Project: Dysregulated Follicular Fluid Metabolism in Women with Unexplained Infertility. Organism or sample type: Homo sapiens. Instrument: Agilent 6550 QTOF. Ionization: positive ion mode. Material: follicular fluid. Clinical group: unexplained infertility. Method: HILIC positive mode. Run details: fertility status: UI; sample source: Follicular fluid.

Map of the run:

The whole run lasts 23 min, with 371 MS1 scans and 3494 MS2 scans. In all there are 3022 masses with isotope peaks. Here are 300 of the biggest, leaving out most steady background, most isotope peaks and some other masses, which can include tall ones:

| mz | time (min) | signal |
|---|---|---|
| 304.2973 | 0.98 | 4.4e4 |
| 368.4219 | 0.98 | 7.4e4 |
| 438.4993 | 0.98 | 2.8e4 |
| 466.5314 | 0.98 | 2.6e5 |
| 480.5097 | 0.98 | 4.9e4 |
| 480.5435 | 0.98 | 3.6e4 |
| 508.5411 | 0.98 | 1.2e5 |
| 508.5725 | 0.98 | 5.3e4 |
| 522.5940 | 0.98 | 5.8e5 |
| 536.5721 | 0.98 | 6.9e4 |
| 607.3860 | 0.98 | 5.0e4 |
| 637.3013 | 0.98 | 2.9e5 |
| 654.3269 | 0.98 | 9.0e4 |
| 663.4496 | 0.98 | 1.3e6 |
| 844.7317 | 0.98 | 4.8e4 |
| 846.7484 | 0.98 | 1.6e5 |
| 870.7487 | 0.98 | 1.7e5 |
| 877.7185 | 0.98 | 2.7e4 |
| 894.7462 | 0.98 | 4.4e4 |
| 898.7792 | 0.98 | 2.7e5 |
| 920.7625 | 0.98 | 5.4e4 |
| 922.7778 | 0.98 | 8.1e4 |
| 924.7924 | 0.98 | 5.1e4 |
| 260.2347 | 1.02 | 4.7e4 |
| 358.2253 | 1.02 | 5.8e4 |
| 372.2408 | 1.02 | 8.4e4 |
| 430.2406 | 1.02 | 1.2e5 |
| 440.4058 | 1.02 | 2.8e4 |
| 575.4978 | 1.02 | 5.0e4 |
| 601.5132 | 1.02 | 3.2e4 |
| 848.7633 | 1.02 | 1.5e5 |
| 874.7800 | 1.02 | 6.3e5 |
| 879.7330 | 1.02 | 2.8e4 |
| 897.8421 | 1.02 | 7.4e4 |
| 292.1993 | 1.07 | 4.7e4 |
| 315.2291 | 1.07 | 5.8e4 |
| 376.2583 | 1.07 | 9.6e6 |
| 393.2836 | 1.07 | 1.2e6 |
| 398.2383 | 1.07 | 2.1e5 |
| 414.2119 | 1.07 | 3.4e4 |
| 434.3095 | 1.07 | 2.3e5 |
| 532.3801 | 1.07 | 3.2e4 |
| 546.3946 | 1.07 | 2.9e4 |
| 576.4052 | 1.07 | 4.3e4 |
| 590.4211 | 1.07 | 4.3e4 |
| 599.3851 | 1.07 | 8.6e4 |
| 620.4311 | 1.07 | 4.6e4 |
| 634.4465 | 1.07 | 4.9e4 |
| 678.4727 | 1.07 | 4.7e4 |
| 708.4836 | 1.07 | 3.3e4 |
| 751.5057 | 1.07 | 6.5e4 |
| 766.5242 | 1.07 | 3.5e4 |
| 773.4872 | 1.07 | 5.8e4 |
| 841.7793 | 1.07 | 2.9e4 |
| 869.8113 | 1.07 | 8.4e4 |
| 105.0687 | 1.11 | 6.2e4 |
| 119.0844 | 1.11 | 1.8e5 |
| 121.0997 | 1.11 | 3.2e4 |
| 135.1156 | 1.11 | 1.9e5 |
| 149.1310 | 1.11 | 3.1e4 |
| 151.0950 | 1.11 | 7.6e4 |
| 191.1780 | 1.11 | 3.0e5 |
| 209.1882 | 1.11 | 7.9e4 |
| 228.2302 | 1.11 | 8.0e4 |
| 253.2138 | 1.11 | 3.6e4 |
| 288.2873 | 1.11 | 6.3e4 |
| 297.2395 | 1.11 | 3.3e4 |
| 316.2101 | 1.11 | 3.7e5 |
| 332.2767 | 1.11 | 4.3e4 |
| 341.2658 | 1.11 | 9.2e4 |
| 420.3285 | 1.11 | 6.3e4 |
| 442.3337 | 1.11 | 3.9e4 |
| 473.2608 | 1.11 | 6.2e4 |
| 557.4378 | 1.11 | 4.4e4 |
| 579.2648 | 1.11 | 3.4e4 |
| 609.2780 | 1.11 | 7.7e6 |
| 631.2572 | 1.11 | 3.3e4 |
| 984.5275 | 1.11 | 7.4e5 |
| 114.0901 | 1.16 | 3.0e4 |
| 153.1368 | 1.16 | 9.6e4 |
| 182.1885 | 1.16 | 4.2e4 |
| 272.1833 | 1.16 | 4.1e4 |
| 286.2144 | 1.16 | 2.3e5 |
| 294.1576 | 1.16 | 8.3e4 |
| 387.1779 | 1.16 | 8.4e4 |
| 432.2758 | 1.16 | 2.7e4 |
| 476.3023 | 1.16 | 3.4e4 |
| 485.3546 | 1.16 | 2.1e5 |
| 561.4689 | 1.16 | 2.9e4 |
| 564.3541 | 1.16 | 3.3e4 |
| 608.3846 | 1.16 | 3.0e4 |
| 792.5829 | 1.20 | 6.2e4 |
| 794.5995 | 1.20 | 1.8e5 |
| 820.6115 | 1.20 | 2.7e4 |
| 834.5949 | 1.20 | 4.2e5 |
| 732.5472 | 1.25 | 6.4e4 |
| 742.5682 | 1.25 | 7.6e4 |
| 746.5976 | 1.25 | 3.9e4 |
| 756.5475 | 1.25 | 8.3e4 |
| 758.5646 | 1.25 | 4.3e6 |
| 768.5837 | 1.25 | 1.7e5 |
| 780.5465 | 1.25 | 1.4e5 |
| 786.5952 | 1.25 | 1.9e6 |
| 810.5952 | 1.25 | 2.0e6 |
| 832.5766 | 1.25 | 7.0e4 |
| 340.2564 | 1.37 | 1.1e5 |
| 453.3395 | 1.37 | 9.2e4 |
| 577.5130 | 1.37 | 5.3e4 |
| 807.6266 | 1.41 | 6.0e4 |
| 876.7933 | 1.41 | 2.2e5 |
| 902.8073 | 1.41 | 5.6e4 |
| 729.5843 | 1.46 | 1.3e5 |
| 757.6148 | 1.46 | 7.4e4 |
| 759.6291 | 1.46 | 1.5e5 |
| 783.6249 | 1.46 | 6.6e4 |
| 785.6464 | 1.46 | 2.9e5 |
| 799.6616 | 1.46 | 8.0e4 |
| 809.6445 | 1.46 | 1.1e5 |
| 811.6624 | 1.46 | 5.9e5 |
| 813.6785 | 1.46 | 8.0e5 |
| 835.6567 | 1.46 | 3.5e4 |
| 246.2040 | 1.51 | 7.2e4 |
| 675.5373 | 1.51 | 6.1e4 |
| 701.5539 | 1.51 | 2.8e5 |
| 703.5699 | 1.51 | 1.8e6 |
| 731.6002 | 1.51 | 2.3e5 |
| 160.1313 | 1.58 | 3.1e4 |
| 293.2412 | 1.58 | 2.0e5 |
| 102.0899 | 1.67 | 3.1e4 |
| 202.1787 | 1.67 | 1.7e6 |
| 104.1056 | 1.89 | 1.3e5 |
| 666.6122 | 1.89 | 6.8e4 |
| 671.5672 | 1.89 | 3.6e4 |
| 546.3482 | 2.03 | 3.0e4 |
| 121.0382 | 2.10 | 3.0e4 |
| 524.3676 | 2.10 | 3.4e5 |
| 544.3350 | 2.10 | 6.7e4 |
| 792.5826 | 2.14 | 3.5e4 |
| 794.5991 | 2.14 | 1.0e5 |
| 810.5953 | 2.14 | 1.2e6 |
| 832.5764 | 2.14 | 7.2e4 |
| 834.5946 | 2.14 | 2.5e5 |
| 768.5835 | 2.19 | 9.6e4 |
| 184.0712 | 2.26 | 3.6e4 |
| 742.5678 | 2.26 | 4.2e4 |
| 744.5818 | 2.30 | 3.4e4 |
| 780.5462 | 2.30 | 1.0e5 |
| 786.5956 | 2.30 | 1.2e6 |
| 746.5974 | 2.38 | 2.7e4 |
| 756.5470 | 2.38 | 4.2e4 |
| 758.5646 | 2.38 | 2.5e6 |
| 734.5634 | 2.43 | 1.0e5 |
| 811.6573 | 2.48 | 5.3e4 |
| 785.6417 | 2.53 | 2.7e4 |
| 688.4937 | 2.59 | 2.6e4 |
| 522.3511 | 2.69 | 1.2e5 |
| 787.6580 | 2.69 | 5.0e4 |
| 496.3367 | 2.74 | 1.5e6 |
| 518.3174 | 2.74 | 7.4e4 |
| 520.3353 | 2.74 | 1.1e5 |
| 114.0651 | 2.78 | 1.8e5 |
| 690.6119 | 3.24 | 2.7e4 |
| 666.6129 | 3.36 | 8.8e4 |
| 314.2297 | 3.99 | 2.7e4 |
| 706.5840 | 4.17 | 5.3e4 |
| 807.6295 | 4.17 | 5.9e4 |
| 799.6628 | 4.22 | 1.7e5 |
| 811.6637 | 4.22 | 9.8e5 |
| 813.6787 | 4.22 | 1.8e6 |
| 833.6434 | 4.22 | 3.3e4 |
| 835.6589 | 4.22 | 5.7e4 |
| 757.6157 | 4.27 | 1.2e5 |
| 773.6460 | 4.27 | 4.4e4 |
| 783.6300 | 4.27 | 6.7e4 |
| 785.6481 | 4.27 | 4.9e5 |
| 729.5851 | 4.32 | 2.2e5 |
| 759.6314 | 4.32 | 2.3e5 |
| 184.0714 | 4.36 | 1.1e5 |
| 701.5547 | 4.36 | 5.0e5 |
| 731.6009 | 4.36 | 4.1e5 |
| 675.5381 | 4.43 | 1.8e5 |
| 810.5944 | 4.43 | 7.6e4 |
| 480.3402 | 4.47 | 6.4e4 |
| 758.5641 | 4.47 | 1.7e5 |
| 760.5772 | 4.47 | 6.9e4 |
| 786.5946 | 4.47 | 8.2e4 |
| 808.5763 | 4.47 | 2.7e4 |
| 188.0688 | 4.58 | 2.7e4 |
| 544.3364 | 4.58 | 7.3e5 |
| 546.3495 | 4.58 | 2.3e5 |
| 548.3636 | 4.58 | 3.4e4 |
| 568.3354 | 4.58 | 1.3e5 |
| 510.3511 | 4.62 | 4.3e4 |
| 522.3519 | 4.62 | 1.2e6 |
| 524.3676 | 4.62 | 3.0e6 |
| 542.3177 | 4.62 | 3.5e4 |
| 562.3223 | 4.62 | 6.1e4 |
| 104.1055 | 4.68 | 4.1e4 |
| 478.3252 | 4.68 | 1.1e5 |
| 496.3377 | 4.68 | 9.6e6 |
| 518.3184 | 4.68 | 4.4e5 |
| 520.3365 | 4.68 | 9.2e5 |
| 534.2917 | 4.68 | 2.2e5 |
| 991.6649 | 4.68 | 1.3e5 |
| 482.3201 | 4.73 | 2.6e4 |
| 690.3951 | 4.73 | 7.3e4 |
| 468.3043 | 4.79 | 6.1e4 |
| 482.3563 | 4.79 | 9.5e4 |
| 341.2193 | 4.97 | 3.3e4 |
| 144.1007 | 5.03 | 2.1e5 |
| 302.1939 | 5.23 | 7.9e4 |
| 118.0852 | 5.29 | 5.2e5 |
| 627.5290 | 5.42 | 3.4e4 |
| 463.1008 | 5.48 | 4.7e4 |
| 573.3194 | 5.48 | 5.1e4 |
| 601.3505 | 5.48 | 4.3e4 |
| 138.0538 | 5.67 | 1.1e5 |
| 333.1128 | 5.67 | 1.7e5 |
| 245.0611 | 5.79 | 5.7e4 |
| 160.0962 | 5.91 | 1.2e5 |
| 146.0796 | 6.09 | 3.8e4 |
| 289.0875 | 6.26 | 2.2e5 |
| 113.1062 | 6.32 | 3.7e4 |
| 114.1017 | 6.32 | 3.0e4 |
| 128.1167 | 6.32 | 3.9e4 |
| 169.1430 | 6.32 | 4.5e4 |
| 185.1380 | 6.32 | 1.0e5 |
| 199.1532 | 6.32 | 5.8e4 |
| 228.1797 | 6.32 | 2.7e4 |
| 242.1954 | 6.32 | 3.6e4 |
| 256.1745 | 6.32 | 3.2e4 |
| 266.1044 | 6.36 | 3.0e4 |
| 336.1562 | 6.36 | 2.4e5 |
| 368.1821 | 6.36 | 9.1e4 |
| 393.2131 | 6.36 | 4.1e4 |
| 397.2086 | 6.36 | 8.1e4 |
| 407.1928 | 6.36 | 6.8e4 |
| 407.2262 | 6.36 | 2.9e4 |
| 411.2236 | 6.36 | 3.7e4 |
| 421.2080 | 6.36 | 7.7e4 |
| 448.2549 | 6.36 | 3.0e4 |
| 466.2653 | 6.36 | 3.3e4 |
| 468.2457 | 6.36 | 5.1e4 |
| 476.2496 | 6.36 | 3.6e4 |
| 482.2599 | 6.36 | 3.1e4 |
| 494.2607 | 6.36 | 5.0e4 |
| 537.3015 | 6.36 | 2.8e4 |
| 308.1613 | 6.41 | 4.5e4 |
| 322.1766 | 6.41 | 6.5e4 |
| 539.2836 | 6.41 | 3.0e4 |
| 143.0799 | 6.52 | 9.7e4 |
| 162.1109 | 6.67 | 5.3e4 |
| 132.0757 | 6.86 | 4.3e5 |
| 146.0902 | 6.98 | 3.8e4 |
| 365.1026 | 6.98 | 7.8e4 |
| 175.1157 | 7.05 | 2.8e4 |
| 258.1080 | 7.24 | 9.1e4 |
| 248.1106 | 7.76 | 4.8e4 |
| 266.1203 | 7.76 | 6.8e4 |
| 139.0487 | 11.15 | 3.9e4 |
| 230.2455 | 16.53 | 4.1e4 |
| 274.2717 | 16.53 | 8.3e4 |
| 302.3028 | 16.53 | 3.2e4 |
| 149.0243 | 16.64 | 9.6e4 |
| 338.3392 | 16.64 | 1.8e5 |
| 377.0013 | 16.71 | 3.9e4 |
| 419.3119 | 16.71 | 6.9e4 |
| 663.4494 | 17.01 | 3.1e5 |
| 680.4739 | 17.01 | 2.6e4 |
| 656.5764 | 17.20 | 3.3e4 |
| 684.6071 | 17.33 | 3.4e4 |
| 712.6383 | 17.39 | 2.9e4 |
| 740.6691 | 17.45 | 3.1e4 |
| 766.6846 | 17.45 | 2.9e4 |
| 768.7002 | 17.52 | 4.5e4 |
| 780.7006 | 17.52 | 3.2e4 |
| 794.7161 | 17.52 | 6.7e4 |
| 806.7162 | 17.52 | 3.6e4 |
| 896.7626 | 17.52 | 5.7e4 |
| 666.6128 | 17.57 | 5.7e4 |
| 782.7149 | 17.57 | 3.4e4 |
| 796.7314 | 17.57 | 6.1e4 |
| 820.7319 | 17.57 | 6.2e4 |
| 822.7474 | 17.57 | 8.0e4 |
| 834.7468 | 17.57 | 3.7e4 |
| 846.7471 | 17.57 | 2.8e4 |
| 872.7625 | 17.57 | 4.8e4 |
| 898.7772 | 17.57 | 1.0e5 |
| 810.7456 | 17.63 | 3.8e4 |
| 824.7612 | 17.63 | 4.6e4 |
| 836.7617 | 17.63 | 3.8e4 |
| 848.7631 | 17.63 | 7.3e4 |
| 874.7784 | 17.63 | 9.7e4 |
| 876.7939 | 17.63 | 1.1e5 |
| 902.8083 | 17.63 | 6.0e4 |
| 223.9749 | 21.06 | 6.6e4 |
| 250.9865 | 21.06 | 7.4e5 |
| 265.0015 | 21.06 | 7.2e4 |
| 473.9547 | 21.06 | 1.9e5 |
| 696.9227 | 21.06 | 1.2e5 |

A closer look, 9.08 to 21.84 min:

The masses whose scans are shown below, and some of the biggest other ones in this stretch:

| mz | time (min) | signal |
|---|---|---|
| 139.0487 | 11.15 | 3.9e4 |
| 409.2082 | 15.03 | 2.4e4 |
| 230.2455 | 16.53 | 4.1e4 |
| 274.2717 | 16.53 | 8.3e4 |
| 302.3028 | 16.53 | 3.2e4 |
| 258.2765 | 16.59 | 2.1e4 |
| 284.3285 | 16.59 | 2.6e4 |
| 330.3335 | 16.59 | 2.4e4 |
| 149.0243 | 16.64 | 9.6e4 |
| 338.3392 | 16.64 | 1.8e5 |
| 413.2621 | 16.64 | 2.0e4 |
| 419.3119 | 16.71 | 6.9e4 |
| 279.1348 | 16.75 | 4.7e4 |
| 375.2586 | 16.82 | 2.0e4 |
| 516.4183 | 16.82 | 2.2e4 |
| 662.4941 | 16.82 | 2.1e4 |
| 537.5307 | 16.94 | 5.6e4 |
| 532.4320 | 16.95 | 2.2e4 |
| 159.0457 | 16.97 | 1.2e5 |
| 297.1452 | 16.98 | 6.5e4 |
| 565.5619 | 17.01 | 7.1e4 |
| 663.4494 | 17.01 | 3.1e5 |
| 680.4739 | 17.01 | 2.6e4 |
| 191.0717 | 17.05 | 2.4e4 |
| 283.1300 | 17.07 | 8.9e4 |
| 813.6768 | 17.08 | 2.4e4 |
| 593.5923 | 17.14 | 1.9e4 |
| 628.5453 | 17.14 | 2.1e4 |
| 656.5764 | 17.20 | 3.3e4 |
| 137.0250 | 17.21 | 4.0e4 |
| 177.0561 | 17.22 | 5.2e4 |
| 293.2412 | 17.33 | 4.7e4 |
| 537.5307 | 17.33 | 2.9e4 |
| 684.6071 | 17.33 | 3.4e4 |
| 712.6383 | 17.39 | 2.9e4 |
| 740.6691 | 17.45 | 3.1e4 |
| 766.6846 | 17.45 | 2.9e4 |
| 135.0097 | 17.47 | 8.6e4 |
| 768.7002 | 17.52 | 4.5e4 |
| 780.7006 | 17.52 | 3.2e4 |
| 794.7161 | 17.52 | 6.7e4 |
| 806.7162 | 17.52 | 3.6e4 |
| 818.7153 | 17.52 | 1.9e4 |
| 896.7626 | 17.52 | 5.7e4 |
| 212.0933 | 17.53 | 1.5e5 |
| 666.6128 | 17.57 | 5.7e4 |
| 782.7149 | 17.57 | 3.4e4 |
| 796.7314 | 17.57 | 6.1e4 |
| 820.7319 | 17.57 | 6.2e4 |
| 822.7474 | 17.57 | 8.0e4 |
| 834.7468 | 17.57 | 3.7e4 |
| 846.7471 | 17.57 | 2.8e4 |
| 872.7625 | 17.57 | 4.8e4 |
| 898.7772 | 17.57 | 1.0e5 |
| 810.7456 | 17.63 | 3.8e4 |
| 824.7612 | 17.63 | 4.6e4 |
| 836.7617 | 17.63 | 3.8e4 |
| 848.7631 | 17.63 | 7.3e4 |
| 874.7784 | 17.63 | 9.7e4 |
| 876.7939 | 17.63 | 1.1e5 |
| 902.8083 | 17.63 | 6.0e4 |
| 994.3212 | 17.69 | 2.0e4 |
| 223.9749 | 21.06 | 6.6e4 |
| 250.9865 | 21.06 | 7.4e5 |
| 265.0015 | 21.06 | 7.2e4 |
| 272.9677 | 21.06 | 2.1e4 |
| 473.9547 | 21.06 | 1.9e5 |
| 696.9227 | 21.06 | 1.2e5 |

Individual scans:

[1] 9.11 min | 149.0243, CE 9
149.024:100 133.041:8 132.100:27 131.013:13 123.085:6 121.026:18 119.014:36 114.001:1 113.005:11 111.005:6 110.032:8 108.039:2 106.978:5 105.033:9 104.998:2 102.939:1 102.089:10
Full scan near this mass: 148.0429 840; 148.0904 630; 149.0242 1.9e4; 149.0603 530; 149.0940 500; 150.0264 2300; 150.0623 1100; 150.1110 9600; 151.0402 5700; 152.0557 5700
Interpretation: Neutral losses: H2O to 131.013, CH2O to 119.014, C3H6 to 106.978.

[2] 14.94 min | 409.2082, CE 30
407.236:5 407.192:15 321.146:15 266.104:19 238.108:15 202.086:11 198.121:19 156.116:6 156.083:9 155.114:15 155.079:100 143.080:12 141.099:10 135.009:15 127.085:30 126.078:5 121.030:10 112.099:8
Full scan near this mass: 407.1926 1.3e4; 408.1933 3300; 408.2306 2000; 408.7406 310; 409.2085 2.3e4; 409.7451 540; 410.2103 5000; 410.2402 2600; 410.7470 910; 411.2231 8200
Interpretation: C19H30ClN6O2+ fits the precursor's mass; [M+H]+ of C19H29ClN6O2. Structure not assigned.
Peak assignments:
- 127.085 = C6H11N2O+
- 143.080 = C6H11N2O2+
- 198.121 = C9H16N3O2+
- 238.108 = C12H17ClN3+
- 266.104 = C15H19ClO2+•

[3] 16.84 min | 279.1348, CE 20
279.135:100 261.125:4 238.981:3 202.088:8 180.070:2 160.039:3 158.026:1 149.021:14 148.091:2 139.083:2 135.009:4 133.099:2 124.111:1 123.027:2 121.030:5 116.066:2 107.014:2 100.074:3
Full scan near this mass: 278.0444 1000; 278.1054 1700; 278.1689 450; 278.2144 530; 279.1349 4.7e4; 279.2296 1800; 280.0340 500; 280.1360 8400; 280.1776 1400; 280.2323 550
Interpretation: Small ions: 124.111 C8H14N+.

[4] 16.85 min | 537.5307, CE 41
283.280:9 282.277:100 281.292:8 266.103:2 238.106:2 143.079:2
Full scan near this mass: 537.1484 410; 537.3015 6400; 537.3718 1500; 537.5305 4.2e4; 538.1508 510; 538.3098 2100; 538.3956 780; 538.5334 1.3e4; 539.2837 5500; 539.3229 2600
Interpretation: Tentatively N-[2-(hexadecanoylamino)ethyl]hexadecanamide, CCCCCCCCCCCCCCCC(=O)NCCNC(=O)CCCCCCCCCCCCCCC or a related isomer (C34H68N2O2, [M+H]+). Confidence 0.66. Class: Fatty Acyls.
Peak assignments:
- 281.292 = C18H37N2+
- 282.277 = C18H36NO+

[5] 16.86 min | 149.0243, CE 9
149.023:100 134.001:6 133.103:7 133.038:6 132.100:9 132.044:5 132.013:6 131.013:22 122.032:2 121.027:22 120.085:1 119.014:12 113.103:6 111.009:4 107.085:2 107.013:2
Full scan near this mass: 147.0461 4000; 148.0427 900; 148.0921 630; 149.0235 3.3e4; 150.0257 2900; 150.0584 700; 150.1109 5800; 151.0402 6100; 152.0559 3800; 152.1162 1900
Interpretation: Neutral losses: H2O to 131.013, CH2O to 119.014, C2H2O to 107.013.

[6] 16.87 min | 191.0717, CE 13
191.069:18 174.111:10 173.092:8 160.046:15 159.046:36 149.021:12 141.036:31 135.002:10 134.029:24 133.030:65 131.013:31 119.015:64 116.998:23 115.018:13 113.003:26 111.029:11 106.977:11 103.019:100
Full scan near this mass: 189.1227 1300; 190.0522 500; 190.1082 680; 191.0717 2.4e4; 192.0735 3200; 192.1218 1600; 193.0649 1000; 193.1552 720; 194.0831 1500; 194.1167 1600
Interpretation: Neutral losses: CH4O to 159.046.

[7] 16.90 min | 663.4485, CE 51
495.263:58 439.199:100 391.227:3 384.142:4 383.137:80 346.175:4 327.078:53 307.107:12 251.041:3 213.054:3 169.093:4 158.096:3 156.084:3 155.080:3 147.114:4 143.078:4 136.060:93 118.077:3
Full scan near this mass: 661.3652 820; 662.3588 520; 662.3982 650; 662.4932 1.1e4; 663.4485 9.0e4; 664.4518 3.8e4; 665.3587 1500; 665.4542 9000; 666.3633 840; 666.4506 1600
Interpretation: [M+H]+ of C42H63O4P; probably Tris(2,4-di-tert-butylphenyl)phosphate, CC(C)(C)c1ccc(OP(=O)(Oc2ccc(C(C)(C)C)cc2C(C)(C)C)Oc2ccc(C(C)(C)C)cc2C(C)(C)C)c(C(C)(C)C)c1 or a near isomer.

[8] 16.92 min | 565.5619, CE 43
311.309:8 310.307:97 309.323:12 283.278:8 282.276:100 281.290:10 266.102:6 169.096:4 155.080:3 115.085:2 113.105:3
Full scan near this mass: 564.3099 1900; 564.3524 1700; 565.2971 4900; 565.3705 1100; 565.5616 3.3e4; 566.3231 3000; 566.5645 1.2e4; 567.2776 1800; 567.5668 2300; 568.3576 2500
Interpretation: [M+H]+ of C36H72N2O2; probably N-[2-(hexadecanoylamino)ethyl]octadecanamide, CCCCCCCCCCCCCCCCCC(=O)NCCNC(=O)CCCCCCCCCCCCCCC or a near isomer. Confidence 0.71.
Peak assignments:
- 282.276 = C18H36NO+
- 309.323 = C20H41N2+
- 310.307 = C20H40NO+

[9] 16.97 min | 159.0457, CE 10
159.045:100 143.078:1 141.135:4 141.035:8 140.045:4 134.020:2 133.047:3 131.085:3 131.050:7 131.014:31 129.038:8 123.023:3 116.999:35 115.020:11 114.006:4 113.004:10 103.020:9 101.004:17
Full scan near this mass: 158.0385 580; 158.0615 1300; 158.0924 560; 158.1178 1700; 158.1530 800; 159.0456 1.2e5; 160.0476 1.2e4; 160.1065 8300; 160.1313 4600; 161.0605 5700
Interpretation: Neutral losses: H2O to 141.035, C2H4 to 131.014, C3H6 to 116.999, C2H6O to 113.004.

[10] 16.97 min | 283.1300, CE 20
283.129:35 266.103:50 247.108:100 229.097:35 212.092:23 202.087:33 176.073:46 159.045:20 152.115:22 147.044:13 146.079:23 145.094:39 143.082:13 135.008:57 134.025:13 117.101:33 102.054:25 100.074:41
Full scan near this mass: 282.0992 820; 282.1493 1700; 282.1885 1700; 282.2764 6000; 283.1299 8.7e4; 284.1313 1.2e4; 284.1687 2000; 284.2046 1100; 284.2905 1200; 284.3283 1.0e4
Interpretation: Likely formula C10H22N2O5S ([M+H]+, ion C10H23N2O5S+). Confidence 0.75.
Peak assignments:
- 100.074 = C5H10NO+
- 102.054 = C4H8NO2+
- 117.101 = C5H13N2O+
- 134.025 = C4H8NO2S+
- 146.079 = C6H12NO3+
- 159.045 = C7H11O2S+
- 176.073 = C7H14NO2S+
- 202.087 = C9H16NO2S+
- 212.092 = C7H18NO4S+ (C3H5NO lost)
- 229.097 = C10H17N2O2S+ (3 H2O lost)
- 247.108 = C10H19N2O3S+ (2 H2O lost)
- 266.103 = C10H20NO5S+ (NH3 lost)
- 283.129 = C10H23N2O5S+ (precursor)

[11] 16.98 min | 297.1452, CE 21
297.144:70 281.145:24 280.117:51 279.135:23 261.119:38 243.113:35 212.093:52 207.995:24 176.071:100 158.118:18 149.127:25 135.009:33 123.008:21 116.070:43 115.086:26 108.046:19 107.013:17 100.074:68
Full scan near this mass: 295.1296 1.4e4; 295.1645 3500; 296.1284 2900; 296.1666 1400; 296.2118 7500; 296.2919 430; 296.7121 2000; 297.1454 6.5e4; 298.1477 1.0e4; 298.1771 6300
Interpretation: Neutral losses: NH3 to 280.117, 3 H2O to 243.113. Small ions: 116.070 C5H10NO2+, 115.086 C5H11N2O+.

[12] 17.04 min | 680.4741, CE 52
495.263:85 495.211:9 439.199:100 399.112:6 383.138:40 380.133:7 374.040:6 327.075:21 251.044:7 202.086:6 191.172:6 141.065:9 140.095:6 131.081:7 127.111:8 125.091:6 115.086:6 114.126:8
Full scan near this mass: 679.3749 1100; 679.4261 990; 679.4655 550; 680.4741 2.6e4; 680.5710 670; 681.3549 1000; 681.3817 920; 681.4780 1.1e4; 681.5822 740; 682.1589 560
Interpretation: Appears at about the same time as scan 7, and the two masses fit one molecule, C42H63O4P, as [M+H]+ there and [M+NH4]+ here. That would make the ion C42H67NO4P+.

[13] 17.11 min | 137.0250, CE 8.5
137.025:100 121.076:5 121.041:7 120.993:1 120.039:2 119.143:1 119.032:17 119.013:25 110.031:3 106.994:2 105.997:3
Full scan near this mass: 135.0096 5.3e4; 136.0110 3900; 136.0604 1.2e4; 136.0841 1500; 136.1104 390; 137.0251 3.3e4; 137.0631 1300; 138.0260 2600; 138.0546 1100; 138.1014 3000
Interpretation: Neutral losses: H2O to 119.013.

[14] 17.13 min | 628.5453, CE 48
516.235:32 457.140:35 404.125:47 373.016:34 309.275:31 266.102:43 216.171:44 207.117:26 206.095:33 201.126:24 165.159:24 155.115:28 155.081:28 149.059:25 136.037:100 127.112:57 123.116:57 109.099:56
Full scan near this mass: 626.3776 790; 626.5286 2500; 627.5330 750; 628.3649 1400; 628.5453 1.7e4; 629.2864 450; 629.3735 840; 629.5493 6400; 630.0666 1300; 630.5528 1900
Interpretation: Small ions: 123.116 C9H15+.

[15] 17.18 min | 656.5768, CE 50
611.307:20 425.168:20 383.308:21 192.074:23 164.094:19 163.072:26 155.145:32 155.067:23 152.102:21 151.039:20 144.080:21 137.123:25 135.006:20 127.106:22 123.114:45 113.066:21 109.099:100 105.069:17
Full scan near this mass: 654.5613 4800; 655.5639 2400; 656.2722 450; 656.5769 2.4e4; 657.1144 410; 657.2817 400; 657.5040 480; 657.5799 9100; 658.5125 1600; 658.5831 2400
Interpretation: Best ion formula, uncertain: C39H78NO6+. This scan alone may not settle the call. Much of the strong signal is not assigned to this ion.

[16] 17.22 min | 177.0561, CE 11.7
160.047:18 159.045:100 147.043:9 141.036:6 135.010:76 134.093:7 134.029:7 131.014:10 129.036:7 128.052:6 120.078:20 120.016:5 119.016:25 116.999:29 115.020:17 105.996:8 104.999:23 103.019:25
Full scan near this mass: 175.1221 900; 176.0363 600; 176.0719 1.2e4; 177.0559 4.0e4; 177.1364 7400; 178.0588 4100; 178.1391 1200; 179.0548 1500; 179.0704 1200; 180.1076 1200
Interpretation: Likely aluminium adduct ion: AlC5H12NO4+. Confidence 0.73.

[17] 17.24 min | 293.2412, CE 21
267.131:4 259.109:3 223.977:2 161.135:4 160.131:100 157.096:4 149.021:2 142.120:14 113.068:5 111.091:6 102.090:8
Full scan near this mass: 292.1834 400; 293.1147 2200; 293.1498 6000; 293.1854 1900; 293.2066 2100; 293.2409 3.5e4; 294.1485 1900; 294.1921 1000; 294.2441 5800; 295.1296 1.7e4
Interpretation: [M+H]+ of C14H32N2O4; best candidate, uncertain: Edetol, CC(O)CN(CCN(CC(C)O)CC(C)O)CC(C)O. This spectrum alone may not be enough to confirm it. Confidence 0.61.
Structure candidates for C14H32N2O4 [M+H]+, most likely first:
- Edetol, CC(O)CN(CCN(CC(C)O)CC(C)O)CC(C)O 0.61
- other 0.39
Peak assignments:
- 102.090 = C5H12NO+
- 111.091 = C6H11N2+
- 157.096 = C7H13N2O2+
- 160.131 = C8H18NO2+

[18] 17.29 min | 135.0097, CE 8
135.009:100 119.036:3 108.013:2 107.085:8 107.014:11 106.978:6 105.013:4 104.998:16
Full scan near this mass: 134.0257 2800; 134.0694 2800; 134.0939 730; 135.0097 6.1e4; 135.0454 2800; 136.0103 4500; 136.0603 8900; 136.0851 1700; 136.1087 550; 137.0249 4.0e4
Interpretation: Neutral losses: CO to 107.014, C2H4 to 106.978, CH2O to 104.998.

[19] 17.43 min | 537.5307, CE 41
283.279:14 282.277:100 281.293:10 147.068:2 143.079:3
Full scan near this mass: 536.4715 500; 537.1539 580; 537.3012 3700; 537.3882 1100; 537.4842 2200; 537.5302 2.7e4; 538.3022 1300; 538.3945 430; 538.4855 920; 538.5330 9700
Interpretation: Ion formula C34H69N2O2+; adduct and structure open. Confidence 1.00.
Peak assignments:
- 282.277 = C18H36NO+

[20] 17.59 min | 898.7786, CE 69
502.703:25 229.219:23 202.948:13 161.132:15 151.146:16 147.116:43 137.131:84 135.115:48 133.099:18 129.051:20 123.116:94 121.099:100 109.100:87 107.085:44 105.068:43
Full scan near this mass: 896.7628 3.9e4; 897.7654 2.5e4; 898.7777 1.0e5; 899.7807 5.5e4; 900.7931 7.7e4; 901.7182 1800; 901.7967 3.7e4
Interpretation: Best ion formula, uncertain: C55H105NNaO6+. Another ion of the same compound would help confirm this. Confidence 0.89.
Peak assignments:
- 109.100 = C8H13+
- 121.099 = C9H13+
- 123.116 = C9H15+
- 129.051 = C4H10NaO3+
- 135.115 = C10H15+
- 137.131 = C10H17+
- 147.116 = C11H15+
- 151.146 = C11H19+

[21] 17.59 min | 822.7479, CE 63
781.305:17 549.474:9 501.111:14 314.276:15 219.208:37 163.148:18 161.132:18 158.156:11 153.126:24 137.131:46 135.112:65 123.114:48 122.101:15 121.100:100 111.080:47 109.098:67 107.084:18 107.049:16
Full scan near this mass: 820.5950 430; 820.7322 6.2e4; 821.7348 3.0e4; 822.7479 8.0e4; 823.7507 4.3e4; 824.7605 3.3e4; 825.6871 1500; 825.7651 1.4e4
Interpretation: Best ion formula, uncertain: C51H100NO6+.
Peak assignments:
- 107.084 = C8H11+
- 111.080 = C7H11O+
- 121.100 = C9H13+
- 137.131 = C10H17+
- 153.126 = C10H17O+
- 161.132 = C12H17+
- 219.208 = C16H27+

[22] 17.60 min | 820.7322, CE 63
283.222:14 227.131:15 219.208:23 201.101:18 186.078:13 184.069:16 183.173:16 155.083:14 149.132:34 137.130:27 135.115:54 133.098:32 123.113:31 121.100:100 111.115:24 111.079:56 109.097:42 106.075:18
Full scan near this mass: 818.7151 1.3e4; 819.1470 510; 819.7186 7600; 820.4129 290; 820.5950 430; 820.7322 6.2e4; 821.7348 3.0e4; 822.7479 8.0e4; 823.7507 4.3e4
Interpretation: Best ion formula, uncertain: C51H98NO6+.
Peak assignments:
- 111.079 = C7H11O+
- 111.115 = C8H15+
- 121.100 = C9H13+
- 135.115 = C10H15+
- 137.130 = C10H17+
- 149.132 = C11H17+
- 155.083 = C12H11+
- 183.173 = C12H23O+
- 219.208 = C16H27+

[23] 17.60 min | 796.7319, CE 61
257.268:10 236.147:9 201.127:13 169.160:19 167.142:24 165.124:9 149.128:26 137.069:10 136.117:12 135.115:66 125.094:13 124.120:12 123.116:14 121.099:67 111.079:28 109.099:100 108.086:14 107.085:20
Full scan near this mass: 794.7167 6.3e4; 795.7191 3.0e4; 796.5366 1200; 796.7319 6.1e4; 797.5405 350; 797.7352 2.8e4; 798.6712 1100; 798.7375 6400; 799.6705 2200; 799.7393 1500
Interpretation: Best ion formula, uncertain: C49H98NO6+.

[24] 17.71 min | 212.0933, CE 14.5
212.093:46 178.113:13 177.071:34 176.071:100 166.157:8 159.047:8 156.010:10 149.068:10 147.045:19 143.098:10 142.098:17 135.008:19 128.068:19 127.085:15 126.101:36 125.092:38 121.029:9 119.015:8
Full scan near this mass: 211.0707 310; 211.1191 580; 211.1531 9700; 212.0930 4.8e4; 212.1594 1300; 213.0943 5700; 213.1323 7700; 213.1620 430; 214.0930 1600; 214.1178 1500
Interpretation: Neutral losses: 2 H2O to 176.071. Small ions: 126.101 C6H12N3+.

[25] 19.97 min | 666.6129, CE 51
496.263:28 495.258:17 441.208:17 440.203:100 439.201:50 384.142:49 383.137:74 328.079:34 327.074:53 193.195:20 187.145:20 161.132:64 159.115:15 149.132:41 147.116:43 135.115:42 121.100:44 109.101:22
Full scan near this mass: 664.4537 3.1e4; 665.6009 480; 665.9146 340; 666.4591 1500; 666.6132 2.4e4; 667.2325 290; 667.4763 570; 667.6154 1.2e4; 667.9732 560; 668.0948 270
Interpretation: Best ion formula, uncertain: C45H80NO2+. Much of the strong signal is not assigned to this ion.

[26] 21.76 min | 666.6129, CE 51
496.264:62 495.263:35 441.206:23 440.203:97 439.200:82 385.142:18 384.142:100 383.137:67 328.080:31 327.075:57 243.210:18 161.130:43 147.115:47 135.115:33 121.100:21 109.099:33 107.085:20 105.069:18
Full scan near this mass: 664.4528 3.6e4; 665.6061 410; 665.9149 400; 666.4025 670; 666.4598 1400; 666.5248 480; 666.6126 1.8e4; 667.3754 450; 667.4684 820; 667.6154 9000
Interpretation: Best ion formula, uncertain: C45H80NO2+. This spectrum alone may not be enough to confirm it. Much of the strong signal is not assigned to this ion.

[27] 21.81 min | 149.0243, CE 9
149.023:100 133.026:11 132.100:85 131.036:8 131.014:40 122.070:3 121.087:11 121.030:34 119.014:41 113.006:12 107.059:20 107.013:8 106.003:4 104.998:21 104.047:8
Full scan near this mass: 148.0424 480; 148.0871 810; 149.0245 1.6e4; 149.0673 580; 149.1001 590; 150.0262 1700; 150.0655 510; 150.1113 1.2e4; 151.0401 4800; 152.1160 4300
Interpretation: Neutral losses: H2O to 131.014, CO to 121.030, CH2O to 119.014.

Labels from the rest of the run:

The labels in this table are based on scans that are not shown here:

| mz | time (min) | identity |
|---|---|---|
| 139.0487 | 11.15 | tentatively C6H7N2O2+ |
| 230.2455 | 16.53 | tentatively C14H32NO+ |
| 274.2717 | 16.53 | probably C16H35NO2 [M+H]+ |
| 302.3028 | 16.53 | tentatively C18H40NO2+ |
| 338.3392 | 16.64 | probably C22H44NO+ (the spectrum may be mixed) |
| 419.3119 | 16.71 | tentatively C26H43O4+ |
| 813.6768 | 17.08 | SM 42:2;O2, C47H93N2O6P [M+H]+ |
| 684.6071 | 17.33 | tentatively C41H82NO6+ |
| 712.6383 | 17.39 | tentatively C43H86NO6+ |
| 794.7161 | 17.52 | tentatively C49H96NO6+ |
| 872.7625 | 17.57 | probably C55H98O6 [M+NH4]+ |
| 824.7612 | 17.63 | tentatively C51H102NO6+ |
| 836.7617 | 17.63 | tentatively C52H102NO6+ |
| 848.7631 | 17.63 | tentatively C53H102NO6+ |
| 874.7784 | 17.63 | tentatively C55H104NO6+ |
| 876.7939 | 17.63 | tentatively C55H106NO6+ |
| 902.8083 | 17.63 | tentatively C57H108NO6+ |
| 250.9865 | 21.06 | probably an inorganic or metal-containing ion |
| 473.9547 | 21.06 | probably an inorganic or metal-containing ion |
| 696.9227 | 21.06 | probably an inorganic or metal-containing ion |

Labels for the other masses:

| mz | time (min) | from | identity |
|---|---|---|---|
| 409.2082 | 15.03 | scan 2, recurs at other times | probably C19H29ClN6O2 [M+H]+ (perhaps background, or a peak's tail) |
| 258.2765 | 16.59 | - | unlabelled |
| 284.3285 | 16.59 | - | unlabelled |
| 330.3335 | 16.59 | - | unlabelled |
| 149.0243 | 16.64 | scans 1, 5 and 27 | unlabelled |
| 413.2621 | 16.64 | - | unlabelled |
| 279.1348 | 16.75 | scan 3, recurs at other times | unlabelled (perhaps background, or a peak's tail) |
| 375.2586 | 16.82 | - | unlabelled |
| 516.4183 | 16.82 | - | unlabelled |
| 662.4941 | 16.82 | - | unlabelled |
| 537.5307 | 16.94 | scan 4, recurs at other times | tentatively N-[2-(hexadecanoylamino)ethyl]hexadecanamide or an isomer, C34H68N2O2 [M+H]+, usually a lab contaminant (perhaps background, or a peak's tail) |
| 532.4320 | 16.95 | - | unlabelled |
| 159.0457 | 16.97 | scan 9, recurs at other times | unlabelled (perhaps background, or a peak's tail) |
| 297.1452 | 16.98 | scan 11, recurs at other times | unlabelled (perhaps background, or a peak's tail) |
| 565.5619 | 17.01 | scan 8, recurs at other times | likely N-[2-(hexadecanoylamino)ethyl]octadecanamide or an isomer, C36H72N2O2 [M+H]+, usually a lab contaminant (perhaps background, or a peak's tail) |
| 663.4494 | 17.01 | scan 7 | likely Tris(2,4-di-tert-butylphenyl)phosphate or an isomer, C42H63O4P [M+H]+, usually a lab contaminant |
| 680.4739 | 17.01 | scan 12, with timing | probably [M+NH4]+ of the molecule that gives 663.4494 (likely Tris(2,4-di-tert-butylphenyl)phosphate or an isomer), usually a lab contaminant |
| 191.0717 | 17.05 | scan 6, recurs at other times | unlabelled (perhaps background, or a peak's tail) |
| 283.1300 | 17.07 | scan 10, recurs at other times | probably C10H22N2O5S [M+H]+ (perhaps background, or a peak's tail) |
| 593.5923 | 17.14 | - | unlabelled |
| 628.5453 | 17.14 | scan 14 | unlabelled |
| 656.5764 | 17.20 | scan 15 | tentatively C39H78NO6+ (the spectrum may be mixed) |
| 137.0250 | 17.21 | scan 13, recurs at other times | unlabelled (perhaps background, or a peak's tail) |
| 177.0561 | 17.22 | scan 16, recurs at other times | probably an aluminium adduct ion (perhaps background, or a peak's tail) |
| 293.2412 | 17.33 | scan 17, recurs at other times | tentatively Edetol, C14H32N2O4 [M+H]+, usually a lab contaminant (perhaps background, or a peak's tail) |
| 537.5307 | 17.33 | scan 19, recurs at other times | C34H69N2O2+ (perhaps background, or a peak's tail) |
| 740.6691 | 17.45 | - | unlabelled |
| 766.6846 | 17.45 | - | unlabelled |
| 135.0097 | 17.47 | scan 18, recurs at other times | unlabelled (perhaps background, or a peak's tail) |
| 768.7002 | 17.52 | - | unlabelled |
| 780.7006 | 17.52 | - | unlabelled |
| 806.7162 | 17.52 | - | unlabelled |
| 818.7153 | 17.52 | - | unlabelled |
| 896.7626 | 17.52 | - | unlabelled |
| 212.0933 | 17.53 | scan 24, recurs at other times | unlabelled (perhaps background, or a peak's tail) |
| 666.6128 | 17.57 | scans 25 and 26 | tentatively C45H80NO2+ (the spectrum may be mixed) |
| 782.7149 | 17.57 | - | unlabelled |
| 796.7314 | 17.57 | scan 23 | tentatively C49H98NO6+ |
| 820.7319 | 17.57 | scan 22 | tentatively C51H98NO6+ |
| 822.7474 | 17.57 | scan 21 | tentatively C51H100NO6+ |
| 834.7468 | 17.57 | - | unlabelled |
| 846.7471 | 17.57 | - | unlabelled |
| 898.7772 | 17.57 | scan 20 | tentatively C55H105NNaO6+ |
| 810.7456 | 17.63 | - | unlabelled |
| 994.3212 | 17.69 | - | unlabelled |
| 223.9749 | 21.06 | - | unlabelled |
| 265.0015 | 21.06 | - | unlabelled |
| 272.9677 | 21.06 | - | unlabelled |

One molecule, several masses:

- At 17.01 min, 2 masses probably come from one molecule, likely Tris(2,4-di-tert-butylphenyl)phosphate or an isomer (C42H63O4P), usually a lab contaminant: 663.4494 [M+H]+ and 680.4739 [M+NH4]+.